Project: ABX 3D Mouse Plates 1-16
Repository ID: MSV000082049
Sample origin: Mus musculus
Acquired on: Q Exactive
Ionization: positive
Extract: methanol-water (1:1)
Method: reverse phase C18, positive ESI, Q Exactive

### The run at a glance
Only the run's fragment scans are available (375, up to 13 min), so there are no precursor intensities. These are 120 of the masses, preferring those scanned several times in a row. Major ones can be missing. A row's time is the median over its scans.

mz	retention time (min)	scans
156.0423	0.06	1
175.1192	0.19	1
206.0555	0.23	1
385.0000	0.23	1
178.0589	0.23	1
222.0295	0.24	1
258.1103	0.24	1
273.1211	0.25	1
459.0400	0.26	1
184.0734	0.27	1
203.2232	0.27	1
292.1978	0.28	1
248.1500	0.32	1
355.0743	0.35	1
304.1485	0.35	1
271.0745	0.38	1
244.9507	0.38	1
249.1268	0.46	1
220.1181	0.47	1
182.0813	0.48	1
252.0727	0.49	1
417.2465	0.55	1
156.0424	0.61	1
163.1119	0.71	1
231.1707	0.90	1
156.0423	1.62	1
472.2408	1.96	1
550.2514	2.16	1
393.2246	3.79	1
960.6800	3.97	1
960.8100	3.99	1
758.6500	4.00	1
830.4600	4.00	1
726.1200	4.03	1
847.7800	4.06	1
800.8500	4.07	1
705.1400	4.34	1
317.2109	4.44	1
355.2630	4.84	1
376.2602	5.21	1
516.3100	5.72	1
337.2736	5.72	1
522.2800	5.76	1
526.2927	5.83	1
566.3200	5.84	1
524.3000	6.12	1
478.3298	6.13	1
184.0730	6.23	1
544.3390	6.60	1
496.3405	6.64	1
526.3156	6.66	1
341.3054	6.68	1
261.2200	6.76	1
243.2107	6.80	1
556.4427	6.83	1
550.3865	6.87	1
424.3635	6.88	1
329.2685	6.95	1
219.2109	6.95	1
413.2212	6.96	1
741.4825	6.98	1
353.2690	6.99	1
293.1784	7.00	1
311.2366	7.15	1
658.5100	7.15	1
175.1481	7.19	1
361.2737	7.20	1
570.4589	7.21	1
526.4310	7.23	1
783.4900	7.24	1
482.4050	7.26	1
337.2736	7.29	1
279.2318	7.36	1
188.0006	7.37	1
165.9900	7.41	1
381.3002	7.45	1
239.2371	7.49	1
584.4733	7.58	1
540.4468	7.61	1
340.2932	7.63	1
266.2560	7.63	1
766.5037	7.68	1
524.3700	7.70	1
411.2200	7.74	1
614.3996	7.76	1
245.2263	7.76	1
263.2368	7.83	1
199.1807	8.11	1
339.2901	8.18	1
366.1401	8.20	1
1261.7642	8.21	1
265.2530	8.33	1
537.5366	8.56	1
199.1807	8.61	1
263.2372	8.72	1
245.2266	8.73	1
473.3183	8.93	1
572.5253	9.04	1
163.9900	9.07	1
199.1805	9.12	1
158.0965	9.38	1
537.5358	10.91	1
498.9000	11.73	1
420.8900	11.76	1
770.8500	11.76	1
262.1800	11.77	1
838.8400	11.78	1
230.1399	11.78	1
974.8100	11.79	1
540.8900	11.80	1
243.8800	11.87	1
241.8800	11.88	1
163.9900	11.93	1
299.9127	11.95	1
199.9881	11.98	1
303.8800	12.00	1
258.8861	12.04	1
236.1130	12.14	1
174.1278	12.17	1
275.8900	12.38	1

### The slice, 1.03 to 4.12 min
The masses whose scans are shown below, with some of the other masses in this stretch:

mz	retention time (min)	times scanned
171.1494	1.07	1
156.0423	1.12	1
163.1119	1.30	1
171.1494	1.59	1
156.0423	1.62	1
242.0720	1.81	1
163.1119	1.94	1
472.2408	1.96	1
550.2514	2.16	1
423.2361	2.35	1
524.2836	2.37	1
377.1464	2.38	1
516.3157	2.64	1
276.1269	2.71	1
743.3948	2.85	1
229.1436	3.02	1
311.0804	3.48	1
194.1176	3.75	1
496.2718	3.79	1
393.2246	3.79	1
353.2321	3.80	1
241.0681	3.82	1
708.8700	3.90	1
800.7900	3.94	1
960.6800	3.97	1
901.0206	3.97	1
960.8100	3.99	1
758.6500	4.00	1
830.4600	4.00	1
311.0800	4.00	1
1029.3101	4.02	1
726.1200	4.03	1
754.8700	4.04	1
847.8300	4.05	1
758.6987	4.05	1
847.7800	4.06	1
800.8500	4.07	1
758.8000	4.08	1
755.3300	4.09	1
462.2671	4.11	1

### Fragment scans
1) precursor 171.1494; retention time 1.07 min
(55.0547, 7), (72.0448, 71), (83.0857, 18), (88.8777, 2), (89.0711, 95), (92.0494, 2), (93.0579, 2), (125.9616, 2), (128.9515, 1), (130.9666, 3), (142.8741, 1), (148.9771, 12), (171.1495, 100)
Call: Ion C9H19N2O+, likely [M+H]+ of C9H18N2O; structure open. Estimated probability 0.90.
Peak assignments: 171.1495 = C9H19N2O+ (precursor); 89.0711 = C3H9N2O+ (C6H10 lost); 83.0857 = C6H11+ (C3H8N2O lost); 72.0448 = C3H6NO+ (C6H13N lost); 55.0547 = C4H7+ (C5H12N2O lost)
Ranked candidates for C9H18N2O [M+H]+: 3-Cyclohexyl-1,1-dimethylurea, CN(C)C(=O)NC1CCCCC1: 28%; none of these: 72%

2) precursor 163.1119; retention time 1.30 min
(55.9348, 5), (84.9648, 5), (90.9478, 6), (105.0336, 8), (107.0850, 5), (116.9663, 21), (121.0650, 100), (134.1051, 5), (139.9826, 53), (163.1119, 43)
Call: Ion C11H15O+, likely [M+H]+ of C11H14O; structure open. Estimated probability 0.90.
Peak assignments: 163.1119 = C11H15O+ (precursor); 121.0650 = C8H9O+ (C3H6 lost); 107.0850 = C8H11+ (C3H4O lost); 105.0336 = C7H5O+ (C4H10 lost)
Ranked candidates for C11H14O [M+H]+: 4'-Isopropylacetophenone, CC(=O)c1ccc(C(C)C)cc1: 44%; none of these: 56%

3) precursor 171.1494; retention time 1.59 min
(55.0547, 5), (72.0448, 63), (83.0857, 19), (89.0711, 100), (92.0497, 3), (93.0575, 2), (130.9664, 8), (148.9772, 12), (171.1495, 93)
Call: Ion C9H19N2O+, likely [M+H]+ of C9H18N2O; structure open. Estimated probability 0.90.
Peak assignments: 171.1495 = C9H19N2O+ (precursor); 89.0711 = C3H9N2O+ (C6H10 lost); 83.0857 = C6H11+ (C3H8N2O lost); 72.0448 = C3H6NO+ (C6H13N lost); 55.0547 = C4H7+ (C5H12N2O lost)
Ranked candidates for C9H18N2O [M+H]+: 3-Cyclohexyl-1,1-dimethylurea, CN(C)C(=O)NC1CCCCC1: 28%; none of these: 72%

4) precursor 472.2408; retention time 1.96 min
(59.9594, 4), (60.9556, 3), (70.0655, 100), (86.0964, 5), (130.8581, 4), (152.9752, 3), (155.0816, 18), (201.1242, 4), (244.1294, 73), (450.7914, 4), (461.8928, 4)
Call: Ion C20H34N5O8+, likely [M+H]+ of C20H33N5O8; structure open. Estimated probability 0.95. Class: Polypeptides.
Peak assignments: 244.1294 = C10H18N3O4+; 201.1242 = C9H17N2O3+; 155.0816 = C7H11N2O2+; 86.0964 = C5H12N+; 70.0655 = C4H8N+

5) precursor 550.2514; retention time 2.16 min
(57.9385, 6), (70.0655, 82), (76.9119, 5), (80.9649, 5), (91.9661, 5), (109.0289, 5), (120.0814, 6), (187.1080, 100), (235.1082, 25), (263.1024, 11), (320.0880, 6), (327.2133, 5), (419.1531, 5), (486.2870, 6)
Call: Ion C25H36N5O9+, likely [M+H]+ of C25H35N5O9; structure open. Estimated probability 0.95. Class: Polypeptides.
Peak assignments: 320.0880 = C14H14N3O6+; 263.1024 = C13H15N2O4+; 235.1082 = C12H15N2O3+; 187.1080 = C8H15N2O3+; 120.0814 = C8H10N+; 109.0289 = C6H5O2+; 70.0655 = C4H8N+
Ranked candidates for C25H35N5O9 [M+H]+: CC(NC(=O)C1CCCN1C(=O)C(NC(=O)C(Cc1ccccc1)NC(=O)C(N)CC(=O)O)C(C)O)C(=O)O (in silico): 20%; none of these: 80%

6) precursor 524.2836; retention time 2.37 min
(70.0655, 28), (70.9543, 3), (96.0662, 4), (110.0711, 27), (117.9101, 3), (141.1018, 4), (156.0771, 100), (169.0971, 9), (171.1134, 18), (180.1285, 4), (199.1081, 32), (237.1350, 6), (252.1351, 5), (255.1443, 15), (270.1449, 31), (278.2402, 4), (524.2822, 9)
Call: Composition C23H38N7O7+; not identified further. Estimated probability 0.93. Class: Polypeptides.
Peak assignments: 524.2822 = C23H38N7O7+ (precursor); 270.1449 = C12H20N3O4+; 252.1351 = C12H18N3O3+; 237.1350 = C11H17N4O2+; 199.1081 = C9H15N2O3+; 171.1134 = C8H15N2O2+; 169.0971 = C8H13N2O2+; 156.0771 = C6H10N3O2+; 141.1018 = C7H13N2O+; 110.0711 = C5H8N3+; 70.0655 = C4H8N+

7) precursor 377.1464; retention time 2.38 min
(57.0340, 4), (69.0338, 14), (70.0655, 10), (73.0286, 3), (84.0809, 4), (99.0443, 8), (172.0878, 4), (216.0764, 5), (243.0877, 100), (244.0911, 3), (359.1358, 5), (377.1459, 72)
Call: [M+H]+, C17H20N4O6, Cc1cc2nc3c(O)nc(=O)nc-3n(CC(O)C(O)C(O)CO)c2cc1C, Riboflavin [level 2]. Class: Organoheterocyclic compounds / Pteridines and derivatives.
Peak assignments: 377.1459 = C17H21N4O6+ (precursor); 359.1358 = C17H19N4O5+ (H2O lost); 216.0764 = C11H10N3O2+ (C6H11NO4 lost); 172.0878 = C10H10N3+; 99.0443 = C5H7O2+; 73.0286 = C3H5O2+; 69.0338 = C4H5O+; 57.0340 = C3H5O+

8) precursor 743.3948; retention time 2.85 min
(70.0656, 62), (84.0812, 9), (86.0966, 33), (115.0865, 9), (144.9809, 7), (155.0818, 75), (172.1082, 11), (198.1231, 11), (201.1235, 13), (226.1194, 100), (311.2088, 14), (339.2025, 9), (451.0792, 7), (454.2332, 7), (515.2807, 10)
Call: Ion C32H55N8O12+, likely [M+H]+ of C32H54N8O12; structure open. Estimated probability 0.96.
Peak assignments: 451.0792 = C11H15N8O12+; 311.2088 = C15H27N4O3+; 226.1194 = C10H16N3O3+; 201.1235 = C9H17N2O3+; 198.1231 = C9H16N3O2+; 172.1082 = C7H14N3O2+; 155.0818 = C7H11N2O2+; 115.0865 = C5H11N2O+; 86.0966 = C5H12N+; 84.0812 = C5H10N+; 70.0656 = C4H8N+

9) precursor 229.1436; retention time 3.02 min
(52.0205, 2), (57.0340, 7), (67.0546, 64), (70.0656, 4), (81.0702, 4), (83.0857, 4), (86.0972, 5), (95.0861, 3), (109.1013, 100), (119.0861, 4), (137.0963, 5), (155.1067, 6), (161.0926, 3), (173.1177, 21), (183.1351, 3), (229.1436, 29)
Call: Ion C12H21O4+, likely [M+H]+ of C12H20O4; structure open. Estimated probability 0.98.
Peak assignments: 229.1436 = C12H21O4+ (precursor); 173.1177 = C9H17O3+ (C3H4O lost); 155.1067 = C9H15O2+ (C3H6O2 lost); 137.0963 = C9H13O+ (C3H8O3 lost); 109.1013 = C8H13+ (C4H8O4 lost); 67.0546 = C5H7+ (C7H14O4 lost); 57.0340 = C3H5O+ (C9H16O3 lost)

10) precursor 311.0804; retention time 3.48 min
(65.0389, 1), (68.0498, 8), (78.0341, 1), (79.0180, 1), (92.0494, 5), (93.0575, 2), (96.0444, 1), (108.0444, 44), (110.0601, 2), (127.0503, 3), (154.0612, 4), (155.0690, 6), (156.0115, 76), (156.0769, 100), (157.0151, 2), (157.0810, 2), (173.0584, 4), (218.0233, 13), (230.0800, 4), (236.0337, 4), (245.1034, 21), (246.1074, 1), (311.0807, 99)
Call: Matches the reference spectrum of Sulfadimethoxine. Formula C12H14N4O4S, ion [M+H]+, structure COc1cc(NS(=O)(=O)c2ccc(N)cc2)nc(OC)n1. No standard was run, so an isomer is possible. (Benzene and substituted derivatives).
Peak assignments: 311.0807 = C12H15N4O4S+ (precursor); 245.1034 = C12H13N4O2+ (H2O2S lost); 218.0233 = C6H8N3O4S+ (*S(=O)(=O)Nc1cc(OC)nc(OC)n1); 156.0769 = C6H10N3O2+ (*Nc1cc(OC)nc(OC)n1); 156.0115 = C6H6NO2S+ (*S(=O)(=O)c1ccc(N)cc1); 154.0612 = C6H8N3O2+ (*Nc1cc(OC)nc(OC)n1); 127.0503 = C5H7N2O2+ (C7H8N2O2S lost); 110.0601 = C6H8NO+; 108.0444 = C6H6NO+; 92.0494 = C6H6N+ (*c1ccc(N)cc1); 65.0389 = C5H5+

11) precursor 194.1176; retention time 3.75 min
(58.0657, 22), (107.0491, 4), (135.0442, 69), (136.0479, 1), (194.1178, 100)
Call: [M]+ of C11H16NO2; best candidate, uncertain: (4-carboxyphenyl)methyl-trimethylazanium, C[N+](C)(C)Cc1ccc(C(=O)O)cc1. Estimated probability 0.58.
Peak assignments: 194.1178 = C11H16NO2+ (precursor); 135.0442 = C8H7O2+ (C3H9N lost); 107.0491 = C7H7O+ (C4H9NO lost); 58.0657 = C3H8N+ (C8H8O2 lost)
Ranked candidates for C11H16NO2 [M]+: (4-carboxyphenyl)methyl-trimethylazanium, C[N+](C)(C)Cc1ccc(C(=O)O)cc1: 58%; (3-carboxyphenyl)methyl-trimethylazanium, C[N+](C)(C)Cc1cccc(C(=O)O)c1: 6%; none of these: 36%

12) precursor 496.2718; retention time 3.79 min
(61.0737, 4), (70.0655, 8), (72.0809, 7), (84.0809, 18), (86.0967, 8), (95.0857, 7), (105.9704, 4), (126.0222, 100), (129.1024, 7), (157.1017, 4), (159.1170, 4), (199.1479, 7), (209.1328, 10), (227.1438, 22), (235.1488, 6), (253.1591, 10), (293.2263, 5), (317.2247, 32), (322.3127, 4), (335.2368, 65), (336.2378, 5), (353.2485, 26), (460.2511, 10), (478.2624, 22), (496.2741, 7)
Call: Composition C26H42NO6S+; not identified further. Estimated probability 0.99. Class: Steroids and steroid derivatives.
Peak assignments: 496.2741 = C26H42NO6S+ (precursor); 478.2624 = C26H40NO5S+ (H2O lost); 460.2511 = C26H38NO4S+ (2 H2O lost); 353.2485 = C24H33O2+; 335.2368 = C24H31O+; 293.2263 = C22H29+; 253.1591 = C18H21O+; 235.1488 = C18H19+; 227.1438 = C16H19O+; 209.1328 = C16H17+; 199.1479 = C15H19+; 159.1170 = C12H15+; 157.1017 = C12H13+; 126.0222 = C2H8NO3S+; 95.0857 = C7H11+; 86.0967 = C5H12N+; 84.0809 = C5H10N+; 72.0809 = C4H10N+; 70.0655 = C4H8N+
Ranked candidates: CC(CCC(=O)NCCS(=O)(=O)O)C1CCC2C3=CCC4CC(O)CCC4(C)C3CC(=O)C21C as [M+H]+ (in silico): 8%; 7-oxo-taurodeoxycholate, CC(CCC(=O)NCCS(=O)(=O)O)C1CCC2C3C(=O)CC4CC(O)CCC4(C)C3CC(O)C12C as [M+H-H2O]+: 5%; none of these: 87%

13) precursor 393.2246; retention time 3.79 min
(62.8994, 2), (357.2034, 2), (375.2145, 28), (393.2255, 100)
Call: [M+Na]+ of C20H34O6; best candidate, uncertain: grayanotoxin III, CC1(O)CC23CC(O)C4(O)C(CC(O)C4(C)C)C(C)(O)C2CCC1C3O. Estimated probability 0.52.
Peak assignments: 393.2255 = C20H34NaO6+ (precursor); 375.2145 = C20H32NaO5+ (H2O lost)
Ranked candidates for C20H34O6 [M+Na]+: grayanotoxin III, CC1(O)CC23CC(O)C4(O)C(CC(O)C4(C)C)C(C)(O)C2CCC1C3O: 52%; CC1(O)CC23CC1CCC2C(C)(O)C1CC(O)C(C)(C)C1(O)C(O)C3O: 15%; Kalmanol, CC1(O)CC2(O)CC(O)C3(O)C(CC(O)C3(C)C)C(C)(O)C3CCC1C32: 10%; none of these: 23%

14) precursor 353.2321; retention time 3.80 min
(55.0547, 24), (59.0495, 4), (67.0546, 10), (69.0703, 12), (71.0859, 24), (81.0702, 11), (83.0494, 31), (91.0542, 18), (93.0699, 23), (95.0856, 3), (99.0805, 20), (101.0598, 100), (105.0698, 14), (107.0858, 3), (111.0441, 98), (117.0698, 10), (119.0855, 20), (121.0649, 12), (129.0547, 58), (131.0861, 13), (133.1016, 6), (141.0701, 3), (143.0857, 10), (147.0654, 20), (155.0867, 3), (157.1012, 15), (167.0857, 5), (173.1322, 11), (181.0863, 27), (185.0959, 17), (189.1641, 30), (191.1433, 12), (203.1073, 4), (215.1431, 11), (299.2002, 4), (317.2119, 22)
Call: Composition C20H33O5+; not identified further. Estimated probability 1.00.
Peak assignments: 317.2119 = C20H29O3+ (2 H2O lost); 299.2002 = C20H27O2+ (3 H2O lost); 191.1433 = C13H19O+ (C7H14O4 lost); 189.1641 = C14H21+ (C6H12O5 lost); 185.0959 = C13H13O+; 181.0863 = C10H13O3+ (C10H20O2 lost); 173.1322 = C13H17+ (C7H16O5 lost); 167.0857 = C13H11+; 157.1012 = C12H13+; 147.0654 = C6H11O4+; 143.0857 = C11H11+; 133.1016 = C10H13+; 131.0861 = C10H11+; 129.0547 = C6H9O3+; 121.0649 = C8H9O+; 119.0855 = C9H11+; 117.0698 = C9H9+; 111.0441 = C6H7O2+; 105.0698 = C8H9+; 101.0598 = C5H9O2+; 99.0805 = C6H11O+; 93.0699 = C7H9+; 91.0542 = C7H7+; 83.0494 = C5H7O+; 81.0702 = C6H9+; 71.0859 = C5H11+; 69.0703 = C5H9+; 67.0546 = C5H7+; 55.0547 = C4H7+

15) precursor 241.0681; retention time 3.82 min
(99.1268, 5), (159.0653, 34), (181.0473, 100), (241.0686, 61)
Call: [M+Na]+ of C9H14O6; probably triacetin, CC(=O)OCC(COC(C)=O)OC(C)=O or a near isomer. Estimated probability 0.81.
Peak assignments: 241.0686 = C9H14NaO6+ (precursor); 181.0473 = C7H10NaO4+ (C2H4O2 lost); 159.0653 = C7H11O4+ (C2H3NaO2 lost)
Ranked candidates for C9H14O6 [M+Na]+: triacetin, CC(=O)OCC(COC(C)=O)OC(C)=O: 50%; dimethyl 3-acetyloxypentanedioate, COC(=O)CC(CC(=O)OC)OC(C)=O: 7%; none of these: 43%

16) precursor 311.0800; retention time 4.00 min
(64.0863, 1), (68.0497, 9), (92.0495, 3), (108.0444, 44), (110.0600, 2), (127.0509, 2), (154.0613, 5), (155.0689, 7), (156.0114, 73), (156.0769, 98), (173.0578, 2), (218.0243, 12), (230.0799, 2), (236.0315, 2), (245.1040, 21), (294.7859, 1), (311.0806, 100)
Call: Sulfadimethoxine, C12H14N4O4S, [M+H]+, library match (level 2). SMILES COc1nc(NS(=O)(=O)c2ccc(N)cc2)cc(OC)n1. Belongs to Benzenoids > Benzene and substituted derivatives.
Peak assignments: 311.0806 = C12H15N4O4S+ (precursor); 245.1040 = C12H13N4O2+ (H2O2S lost); 218.0243 = C6H8N3O4S+ (*S(=O)(=O)Nc1cc(OC)nc(OC)n1); 156.0769 = C6H10N3O2+ (*Nc1cc(OC)nc(OC)n1); 156.0114 = C6H6NO2S+ (*S(=O)(=O)c1ccc(N)cc1); 154.0613 = C6H8N3O2+ (*Nc1cc(OC)nc(OC)n1); 127.0509 = C5H7N2O2+ (C7H8N2O2S lost); 110.0600 = C6H8NO+; 108.0444 = C6H6NO+; 92.0495 = C6H6N+ (*c1ccc(N)cc1)

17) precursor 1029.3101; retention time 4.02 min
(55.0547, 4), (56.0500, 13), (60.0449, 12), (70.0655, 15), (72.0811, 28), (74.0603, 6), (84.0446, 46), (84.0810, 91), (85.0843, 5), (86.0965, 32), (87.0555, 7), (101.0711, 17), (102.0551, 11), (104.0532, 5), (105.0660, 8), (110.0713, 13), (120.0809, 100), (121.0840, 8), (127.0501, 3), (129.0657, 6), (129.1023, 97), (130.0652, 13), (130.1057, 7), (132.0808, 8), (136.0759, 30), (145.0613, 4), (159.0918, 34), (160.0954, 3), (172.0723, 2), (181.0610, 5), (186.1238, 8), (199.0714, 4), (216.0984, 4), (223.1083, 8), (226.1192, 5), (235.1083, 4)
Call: By mass alone: 159.0918 C10H11N2+, 136.0759 C8H10NO+, 132.0808 C9H10N+, 130.0652 C9H8N+, 129.1023 C6H13N2O+, 129.0657 C5H9N2O2+, 120.0809 C8H10N+, 110.0713 C5H8N3+, 105.0660 C3H9N2O2+, 102.0551 C4H8NO2+, 101.0711 C4H9N2O+, 87.0555 C3H7N2O+, 86.0965 C5H12N+, 84.0810 C5H10N+, 84.0446 C4H6NO+, 74.0603 C3H8NO+, 72.0811 C4H10N+, 70.0655 C4H8N+, 60.0449 C2H6NO+, 56.0500 C3H6N+. Possible markers: 159.0918 (tryptophan immonium), 136.0759 (tyrosine immonium), 120.0809 (phenylalanine immonium).

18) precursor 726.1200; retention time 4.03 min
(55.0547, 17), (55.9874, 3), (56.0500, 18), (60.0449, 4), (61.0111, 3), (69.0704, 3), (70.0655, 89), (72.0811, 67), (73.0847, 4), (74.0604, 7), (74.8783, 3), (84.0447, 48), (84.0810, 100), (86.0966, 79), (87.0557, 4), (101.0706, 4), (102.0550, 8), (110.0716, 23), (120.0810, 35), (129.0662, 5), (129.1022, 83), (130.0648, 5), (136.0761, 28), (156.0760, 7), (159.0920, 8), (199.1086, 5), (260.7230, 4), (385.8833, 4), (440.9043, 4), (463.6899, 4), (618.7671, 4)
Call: By mass alone: 159.0920 C10H11N2+, 136.0761 C8H10NO+, 130.0648 C9H8N+, 120.0810 C8H10N+, 102.0550 C4H8NO2+, 86.0966 C5H12N+, 84.0810 C5H10N+, 84.0447 C4H6NO+, 74.0604 C3H8NO+, 72.0811 C4H10N+, 70.0655 C4H8N+, 56.0500 C3H6N+, 55.0547 C4H7+. Possible markers: 136.0761 (tyrosine immonium), 120.0810 (phenylalanine immonium), 86.0966 (leucine or isoleucine immonium).

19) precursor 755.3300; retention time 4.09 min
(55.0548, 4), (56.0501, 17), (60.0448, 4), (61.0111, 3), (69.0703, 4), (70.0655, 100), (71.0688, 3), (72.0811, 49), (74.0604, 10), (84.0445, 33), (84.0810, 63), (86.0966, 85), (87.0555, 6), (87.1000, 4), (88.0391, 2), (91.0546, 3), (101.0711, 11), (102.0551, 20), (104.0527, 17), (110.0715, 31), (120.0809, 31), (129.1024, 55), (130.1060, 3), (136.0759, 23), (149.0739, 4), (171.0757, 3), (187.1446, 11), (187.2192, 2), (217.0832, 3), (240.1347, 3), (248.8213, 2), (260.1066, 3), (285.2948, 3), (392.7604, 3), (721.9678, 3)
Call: By mass alone: 136.0759 C8H10NO+, 129.1024 C6H13N2O+, 120.0809 C8H10N+, 110.0715 C5H8N3+, 102.0551 C4H8NO2+, 101.0711 C4H9N2O+, 87.0555 C3H7N2O+, 86.0966 C5H12N+, 84.0810 C5H10N+, 84.0445 C4H6NO+, 74.0604 C3H8NO+, 72.0811 C4H10N+, 70.0655 C4H8N+, 56.0501 C3H6N+. Possible markers: 136.0759 (tyrosine immonium), 120.0809 (phenylalanine immonium), 110.0715 (histidine immonium). Ranked ion formulas (unconfirmed): C29H51N6O17+ 0.33.

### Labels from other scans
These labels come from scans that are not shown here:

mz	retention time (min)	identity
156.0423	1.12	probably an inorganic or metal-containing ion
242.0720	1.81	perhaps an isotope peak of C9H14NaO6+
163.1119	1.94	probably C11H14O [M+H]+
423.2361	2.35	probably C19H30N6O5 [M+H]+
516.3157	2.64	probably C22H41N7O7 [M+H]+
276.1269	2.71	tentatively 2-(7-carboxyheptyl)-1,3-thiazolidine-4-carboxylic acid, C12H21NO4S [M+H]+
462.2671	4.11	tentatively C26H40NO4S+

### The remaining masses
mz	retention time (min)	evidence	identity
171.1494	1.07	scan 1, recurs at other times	probably C9H18N2O [M+H]+ (perhaps background, or a peak's tail)
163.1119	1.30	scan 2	probably C11H14O [M+H]+
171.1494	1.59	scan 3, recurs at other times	probably C9H18N2O [M+H]+ (perhaps background, or a peak's tail)
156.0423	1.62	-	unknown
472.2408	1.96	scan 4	probably C20H33N5O8 [M+H]+
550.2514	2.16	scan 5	probably C25H35N5O9 [M+H]+
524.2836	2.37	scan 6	C23H38N7O7+
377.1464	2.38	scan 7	putatively Riboflavin, C17H20N4O6 [M+H]+
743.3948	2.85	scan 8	probably C32H54N8O12 [M+H]+
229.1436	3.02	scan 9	probably C12H20O4 [M+H]+
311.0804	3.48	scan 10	putatively Sulfadimethoxine, C12H14N4O4S [M+H]+, often an added standard
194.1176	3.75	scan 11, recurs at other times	tentatively (4-carboxyphenyl)methyl-trimethylazanium, C11H16NO2 [M]+, usually a lab contaminant (perhaps background, or a peak's tail)
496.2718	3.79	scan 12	C26H42NO6S+
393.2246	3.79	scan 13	tentatively grayanotoxin III, C20H34O6 [M+Na]+
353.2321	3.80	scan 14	C20H33O5+
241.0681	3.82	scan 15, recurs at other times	likely triacetin or an isomer, C9H14O6 [M+Na]+ (perhaps background, or a peak's tail)
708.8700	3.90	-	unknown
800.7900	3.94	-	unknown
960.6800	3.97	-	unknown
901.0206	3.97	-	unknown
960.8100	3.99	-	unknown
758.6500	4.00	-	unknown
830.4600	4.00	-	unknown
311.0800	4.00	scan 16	putatively Sulfadimethoxine, C12H14N4O4S [M+H]+, often an added standard
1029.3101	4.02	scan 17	unknown
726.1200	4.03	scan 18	unknown
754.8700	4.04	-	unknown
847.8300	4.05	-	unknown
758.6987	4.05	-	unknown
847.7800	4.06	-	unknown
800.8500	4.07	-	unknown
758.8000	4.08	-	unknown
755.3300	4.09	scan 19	unknown